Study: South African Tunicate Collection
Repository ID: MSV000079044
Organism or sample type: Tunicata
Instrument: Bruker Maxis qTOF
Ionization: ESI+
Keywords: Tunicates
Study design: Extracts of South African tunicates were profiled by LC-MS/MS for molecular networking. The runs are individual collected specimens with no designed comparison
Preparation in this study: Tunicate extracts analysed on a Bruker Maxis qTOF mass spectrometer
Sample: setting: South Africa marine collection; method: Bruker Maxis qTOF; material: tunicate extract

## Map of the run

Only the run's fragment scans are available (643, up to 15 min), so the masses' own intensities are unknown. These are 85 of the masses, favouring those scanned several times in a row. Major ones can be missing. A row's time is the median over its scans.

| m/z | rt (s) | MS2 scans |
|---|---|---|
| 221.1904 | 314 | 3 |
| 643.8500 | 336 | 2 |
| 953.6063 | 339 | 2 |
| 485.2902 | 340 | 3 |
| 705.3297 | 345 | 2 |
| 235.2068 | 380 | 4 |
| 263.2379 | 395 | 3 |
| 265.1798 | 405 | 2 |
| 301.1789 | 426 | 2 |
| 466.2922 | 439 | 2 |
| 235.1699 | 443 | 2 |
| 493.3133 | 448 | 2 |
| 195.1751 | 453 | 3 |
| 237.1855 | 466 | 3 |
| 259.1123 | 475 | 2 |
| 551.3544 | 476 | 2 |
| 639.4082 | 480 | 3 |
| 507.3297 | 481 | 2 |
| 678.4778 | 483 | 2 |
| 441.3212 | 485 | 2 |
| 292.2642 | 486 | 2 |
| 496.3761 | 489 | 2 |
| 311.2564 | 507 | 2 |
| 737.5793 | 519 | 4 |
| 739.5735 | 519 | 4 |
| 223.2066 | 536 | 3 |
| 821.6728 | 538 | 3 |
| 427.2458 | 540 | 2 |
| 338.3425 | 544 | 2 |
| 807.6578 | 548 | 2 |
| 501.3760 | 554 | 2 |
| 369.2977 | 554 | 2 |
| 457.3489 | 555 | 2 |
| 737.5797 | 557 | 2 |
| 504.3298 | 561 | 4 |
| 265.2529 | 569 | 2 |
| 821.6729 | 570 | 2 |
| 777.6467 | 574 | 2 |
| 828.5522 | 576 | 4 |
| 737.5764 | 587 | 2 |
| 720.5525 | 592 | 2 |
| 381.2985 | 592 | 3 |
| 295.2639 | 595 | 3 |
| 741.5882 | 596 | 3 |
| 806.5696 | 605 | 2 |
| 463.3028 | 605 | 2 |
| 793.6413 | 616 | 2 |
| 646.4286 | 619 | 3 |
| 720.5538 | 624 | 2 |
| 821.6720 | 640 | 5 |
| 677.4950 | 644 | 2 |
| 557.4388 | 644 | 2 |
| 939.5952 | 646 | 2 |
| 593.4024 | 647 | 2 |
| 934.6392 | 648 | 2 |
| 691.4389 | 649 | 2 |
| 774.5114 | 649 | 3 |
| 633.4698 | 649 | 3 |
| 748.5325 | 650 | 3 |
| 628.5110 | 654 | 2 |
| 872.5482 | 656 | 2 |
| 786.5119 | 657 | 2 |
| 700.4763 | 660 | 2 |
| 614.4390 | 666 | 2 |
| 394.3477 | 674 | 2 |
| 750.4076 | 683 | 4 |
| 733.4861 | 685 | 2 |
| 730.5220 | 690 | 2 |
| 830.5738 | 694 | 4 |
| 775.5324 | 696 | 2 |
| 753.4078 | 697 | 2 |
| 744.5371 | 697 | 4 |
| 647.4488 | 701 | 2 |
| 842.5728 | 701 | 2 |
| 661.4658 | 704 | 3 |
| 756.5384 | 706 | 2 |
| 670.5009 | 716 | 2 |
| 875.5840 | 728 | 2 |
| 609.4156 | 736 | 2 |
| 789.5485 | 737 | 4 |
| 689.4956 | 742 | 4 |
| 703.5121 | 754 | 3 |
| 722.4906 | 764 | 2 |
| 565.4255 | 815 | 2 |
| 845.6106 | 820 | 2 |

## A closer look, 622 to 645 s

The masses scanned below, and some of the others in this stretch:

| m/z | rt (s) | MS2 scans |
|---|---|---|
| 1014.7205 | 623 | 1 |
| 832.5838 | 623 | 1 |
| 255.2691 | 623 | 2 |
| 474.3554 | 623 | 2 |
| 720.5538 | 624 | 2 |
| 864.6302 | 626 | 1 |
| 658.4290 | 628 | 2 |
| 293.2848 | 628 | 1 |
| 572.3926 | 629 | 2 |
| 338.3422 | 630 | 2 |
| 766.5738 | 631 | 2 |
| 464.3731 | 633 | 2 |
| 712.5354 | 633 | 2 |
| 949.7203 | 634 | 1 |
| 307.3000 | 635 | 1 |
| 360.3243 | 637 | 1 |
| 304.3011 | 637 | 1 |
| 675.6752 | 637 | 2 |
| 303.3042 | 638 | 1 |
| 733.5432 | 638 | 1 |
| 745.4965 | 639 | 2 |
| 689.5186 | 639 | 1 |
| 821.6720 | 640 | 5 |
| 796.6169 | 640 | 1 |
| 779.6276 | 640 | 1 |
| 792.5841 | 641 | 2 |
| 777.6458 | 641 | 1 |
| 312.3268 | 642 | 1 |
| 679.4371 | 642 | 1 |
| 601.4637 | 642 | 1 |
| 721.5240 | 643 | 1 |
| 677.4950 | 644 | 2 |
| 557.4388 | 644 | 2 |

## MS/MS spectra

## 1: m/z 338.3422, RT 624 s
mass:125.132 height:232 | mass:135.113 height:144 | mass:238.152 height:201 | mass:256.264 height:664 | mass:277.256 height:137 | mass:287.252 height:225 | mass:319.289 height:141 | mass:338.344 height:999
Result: Ion formula probably C22H44NO+.
Ranked candidates for C22H43NO [M+H]+: 0.14 N-cyclohexylhexadecanamide, CCCCCCCCCCCCCCCC(=O)NC1CCCCC1; 0.86 none of these

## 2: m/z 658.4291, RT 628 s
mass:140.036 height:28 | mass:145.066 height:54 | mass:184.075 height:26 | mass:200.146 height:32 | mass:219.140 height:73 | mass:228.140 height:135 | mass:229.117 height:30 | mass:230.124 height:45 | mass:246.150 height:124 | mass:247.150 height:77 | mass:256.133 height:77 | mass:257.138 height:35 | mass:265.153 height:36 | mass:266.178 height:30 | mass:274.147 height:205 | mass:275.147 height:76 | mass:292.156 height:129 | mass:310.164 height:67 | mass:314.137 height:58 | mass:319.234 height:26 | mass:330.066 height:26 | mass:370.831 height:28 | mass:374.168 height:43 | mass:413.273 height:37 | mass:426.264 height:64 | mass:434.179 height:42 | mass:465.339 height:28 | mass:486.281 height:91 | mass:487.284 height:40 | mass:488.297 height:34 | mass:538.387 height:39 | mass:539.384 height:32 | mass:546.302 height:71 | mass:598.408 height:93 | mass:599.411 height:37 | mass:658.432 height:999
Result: Losses from the precursor: C2H4O2 to 598.408. Tentative formulas, best first: C31H65NO11P+, score 0.10.

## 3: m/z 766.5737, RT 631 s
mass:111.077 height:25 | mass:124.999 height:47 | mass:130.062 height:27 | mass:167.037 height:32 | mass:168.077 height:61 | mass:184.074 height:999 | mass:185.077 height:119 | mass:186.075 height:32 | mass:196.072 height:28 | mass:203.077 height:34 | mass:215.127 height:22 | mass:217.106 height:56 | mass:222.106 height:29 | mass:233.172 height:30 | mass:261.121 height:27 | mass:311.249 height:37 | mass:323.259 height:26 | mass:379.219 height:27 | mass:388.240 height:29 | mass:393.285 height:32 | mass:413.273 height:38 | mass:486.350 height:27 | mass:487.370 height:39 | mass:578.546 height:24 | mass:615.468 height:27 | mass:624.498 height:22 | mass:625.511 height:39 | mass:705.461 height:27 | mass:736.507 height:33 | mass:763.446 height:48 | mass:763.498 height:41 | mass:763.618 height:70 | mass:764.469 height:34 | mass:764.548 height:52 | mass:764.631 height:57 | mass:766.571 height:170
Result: ether phosphatidylcholine; PC O-36:5; C44H80NO7P; [M+H]+. Only the total of carbons and double bonds is known.

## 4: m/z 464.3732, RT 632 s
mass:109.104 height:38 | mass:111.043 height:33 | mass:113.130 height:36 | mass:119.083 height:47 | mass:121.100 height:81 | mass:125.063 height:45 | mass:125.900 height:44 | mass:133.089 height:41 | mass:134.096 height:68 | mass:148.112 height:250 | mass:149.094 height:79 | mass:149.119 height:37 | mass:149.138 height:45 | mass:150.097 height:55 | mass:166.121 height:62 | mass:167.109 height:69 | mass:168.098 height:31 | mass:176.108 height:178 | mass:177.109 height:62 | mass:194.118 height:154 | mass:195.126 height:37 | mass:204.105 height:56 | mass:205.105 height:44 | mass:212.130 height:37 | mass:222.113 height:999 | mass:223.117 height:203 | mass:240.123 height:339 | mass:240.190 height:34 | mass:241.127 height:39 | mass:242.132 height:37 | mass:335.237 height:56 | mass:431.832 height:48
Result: Ion formula C28H50NO4+; adduct and structure open. Class: Fatty Acyls.

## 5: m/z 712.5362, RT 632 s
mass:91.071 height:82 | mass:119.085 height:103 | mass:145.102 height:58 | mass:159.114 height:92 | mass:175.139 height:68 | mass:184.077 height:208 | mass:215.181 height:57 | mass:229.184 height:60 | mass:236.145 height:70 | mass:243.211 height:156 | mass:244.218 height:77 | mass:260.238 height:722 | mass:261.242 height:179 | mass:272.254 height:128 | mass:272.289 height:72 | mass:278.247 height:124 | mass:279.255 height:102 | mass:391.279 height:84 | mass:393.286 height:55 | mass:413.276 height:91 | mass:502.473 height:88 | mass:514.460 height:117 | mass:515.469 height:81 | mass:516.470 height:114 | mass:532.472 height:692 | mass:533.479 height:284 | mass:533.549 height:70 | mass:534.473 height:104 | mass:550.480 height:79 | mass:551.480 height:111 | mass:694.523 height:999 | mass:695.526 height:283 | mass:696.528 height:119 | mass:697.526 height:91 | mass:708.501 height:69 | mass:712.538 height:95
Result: Losses from the precursor: C6H12O6 to 532.472. A weak lead: HexCer 34:3;O3, C40H73NO9, [M+H]+.

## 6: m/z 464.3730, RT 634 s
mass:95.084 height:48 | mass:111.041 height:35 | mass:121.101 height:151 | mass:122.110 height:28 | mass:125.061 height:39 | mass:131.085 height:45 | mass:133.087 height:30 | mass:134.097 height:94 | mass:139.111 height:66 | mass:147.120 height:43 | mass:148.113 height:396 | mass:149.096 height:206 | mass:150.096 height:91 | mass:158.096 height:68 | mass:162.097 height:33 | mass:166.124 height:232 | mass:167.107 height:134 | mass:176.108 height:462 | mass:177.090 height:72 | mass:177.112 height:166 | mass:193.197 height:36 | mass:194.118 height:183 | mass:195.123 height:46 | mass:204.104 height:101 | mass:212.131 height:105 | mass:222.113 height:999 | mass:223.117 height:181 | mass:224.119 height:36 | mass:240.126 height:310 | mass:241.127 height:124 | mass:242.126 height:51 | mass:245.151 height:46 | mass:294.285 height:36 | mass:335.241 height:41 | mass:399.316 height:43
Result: Ion formula C28H50NO4+; adduct and structure open. Class: Fatty Acyls.

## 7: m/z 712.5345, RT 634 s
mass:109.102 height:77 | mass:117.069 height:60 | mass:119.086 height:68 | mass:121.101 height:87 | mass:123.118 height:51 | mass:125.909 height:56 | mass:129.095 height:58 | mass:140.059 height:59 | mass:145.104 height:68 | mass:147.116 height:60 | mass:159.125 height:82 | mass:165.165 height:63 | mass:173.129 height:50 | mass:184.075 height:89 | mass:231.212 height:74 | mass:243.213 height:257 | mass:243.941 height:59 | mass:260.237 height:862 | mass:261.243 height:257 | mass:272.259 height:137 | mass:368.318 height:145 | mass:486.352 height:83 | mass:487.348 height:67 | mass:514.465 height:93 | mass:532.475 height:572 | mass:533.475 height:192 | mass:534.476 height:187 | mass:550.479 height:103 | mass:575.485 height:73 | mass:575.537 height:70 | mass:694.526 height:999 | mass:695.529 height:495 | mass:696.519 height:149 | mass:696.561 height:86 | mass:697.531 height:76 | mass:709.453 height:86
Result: Losses from the precursor: H2O to 694.526, C6H10O5 to 550.479, C6H12O6 to 532.475. A weak lead: HexCer 34:3;O3, C40H73NO9, [M+H]+.

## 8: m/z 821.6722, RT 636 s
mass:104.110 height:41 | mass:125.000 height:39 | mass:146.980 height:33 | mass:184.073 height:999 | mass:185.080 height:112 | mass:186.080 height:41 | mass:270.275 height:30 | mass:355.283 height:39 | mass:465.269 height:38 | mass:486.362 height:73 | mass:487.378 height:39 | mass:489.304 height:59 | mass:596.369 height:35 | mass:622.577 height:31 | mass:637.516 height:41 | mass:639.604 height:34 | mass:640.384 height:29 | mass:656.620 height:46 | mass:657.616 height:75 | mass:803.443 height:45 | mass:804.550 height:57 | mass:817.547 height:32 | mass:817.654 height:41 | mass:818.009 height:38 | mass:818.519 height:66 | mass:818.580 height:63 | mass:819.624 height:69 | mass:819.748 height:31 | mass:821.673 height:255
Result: Ion formula probably C45H94N2O8P+. Class: Glycerophospholipids.

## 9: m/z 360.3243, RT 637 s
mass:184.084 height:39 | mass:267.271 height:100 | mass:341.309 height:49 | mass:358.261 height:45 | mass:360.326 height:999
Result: Ion formula C22H43NNaO+; adduct and structure open. Another ion of the same compound would help confirm this.

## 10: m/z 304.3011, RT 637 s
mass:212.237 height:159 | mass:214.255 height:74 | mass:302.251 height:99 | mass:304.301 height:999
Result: Ion formula C21H38N+; adduct and structure open. Class: Benzene and substituted derivatives.

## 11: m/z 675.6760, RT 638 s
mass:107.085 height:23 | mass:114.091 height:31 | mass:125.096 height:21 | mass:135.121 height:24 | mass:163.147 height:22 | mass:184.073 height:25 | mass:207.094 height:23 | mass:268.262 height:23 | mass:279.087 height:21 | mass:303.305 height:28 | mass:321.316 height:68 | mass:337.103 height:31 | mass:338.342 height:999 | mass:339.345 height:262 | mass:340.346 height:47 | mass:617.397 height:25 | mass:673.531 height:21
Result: Ion formula C44H87N2O2+; adduct and structure open. Class: Fatty Acyls.

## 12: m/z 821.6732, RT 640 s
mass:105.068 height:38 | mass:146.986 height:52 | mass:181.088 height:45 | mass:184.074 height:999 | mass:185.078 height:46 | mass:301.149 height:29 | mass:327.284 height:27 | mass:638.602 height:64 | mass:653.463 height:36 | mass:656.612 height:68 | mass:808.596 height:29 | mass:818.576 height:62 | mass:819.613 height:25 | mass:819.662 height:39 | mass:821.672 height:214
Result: A weak lead: PC 37:0, C45H90NO8P, [M+NH4]+.

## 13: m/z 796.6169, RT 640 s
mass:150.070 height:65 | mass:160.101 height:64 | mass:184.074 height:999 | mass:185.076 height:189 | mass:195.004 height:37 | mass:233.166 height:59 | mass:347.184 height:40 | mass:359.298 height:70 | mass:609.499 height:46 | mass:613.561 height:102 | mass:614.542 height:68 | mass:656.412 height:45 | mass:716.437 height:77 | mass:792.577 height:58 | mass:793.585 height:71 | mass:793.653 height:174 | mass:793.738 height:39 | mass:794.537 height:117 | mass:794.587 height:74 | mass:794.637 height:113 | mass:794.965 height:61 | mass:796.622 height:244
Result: Level 3: PC O-38:4 | C46H86NO7P | [M+H]+.

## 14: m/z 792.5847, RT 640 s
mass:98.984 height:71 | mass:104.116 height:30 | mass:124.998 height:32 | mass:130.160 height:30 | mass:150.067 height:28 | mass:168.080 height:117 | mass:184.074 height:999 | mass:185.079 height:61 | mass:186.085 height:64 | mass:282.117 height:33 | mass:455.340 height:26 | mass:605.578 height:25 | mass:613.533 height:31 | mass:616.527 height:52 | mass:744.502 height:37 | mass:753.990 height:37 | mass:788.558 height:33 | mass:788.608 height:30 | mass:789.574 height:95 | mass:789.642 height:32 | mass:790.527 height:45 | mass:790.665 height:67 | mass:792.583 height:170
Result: Likely the lipid PC O-38:6 (C46H82NO7P, [M+H]+).

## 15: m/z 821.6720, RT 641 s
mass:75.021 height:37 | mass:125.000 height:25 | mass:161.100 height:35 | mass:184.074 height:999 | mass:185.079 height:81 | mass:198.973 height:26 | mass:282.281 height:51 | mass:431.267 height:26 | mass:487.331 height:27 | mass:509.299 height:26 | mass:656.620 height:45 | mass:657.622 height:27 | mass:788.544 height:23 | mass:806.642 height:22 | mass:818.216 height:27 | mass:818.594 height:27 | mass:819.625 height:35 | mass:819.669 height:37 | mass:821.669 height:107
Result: A weak lead: PC 37:0, C45H90NO8P, [M+NH4]+.

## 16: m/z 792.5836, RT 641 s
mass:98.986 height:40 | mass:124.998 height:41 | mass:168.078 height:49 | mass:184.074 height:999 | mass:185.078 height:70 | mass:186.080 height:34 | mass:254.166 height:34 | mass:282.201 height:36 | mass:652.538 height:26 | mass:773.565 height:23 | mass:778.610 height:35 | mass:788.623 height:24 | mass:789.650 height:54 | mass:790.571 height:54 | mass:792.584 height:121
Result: Ion C46H83NO7P+, likely [M+H]+ of C46H82NO7P; structure open. Class: Glycerophospholipids.

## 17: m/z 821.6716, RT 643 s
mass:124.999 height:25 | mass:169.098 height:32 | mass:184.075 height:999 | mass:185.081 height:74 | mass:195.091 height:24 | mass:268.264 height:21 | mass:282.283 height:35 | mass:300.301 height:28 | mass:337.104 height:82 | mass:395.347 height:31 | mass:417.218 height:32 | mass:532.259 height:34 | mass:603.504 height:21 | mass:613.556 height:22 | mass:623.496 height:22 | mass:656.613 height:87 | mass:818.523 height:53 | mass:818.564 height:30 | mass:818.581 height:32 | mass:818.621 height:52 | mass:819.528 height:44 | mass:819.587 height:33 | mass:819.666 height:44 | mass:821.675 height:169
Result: Ion formula probably C45H94N2O8P+.

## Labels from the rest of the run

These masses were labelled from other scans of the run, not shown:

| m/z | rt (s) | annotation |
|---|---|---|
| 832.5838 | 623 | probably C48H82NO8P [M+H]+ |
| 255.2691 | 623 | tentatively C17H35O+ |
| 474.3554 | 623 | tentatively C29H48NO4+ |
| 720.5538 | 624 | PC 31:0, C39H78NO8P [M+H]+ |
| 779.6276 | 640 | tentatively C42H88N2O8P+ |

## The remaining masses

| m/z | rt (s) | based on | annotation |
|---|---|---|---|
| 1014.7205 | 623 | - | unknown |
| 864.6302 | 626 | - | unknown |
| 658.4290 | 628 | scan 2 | unknown |
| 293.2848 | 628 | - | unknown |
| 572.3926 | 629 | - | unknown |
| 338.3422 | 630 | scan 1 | tentatively C22H44NO+ |
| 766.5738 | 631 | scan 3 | PC O-36:5, C44H80NO7P [M+H]+ |
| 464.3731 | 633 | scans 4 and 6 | C28H50NO4+ |
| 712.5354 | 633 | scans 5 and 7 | tentatively HexCer 34:3;O3, C40H73NO9 [M+H]+ |
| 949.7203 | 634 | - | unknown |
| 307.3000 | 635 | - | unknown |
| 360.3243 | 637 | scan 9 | probably C22H43NNaO+ |
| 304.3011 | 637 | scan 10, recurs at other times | C21H38N+ (perhaps background, or a peak's tail) |
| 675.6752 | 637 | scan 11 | C44H87N2O2+ |
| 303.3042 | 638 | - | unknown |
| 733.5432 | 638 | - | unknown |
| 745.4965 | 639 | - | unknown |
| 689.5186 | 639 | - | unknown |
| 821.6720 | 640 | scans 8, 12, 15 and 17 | tentatively PC 37:0, C45H90NO8P [M+NH4]+ |
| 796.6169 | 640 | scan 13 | PC O-38:4, C46H86NO7P [M+H]+ |
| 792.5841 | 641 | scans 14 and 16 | likely PC O-38:6, C46H82NO7P [M+H]+ |
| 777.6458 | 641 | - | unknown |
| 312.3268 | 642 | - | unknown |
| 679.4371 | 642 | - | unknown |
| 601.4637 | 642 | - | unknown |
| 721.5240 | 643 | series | likely an ethoxylated polymer, in a series with steps of C2H4O |
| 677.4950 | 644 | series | likely an ethoxylated polymer, in a series with steps of C2H4O |
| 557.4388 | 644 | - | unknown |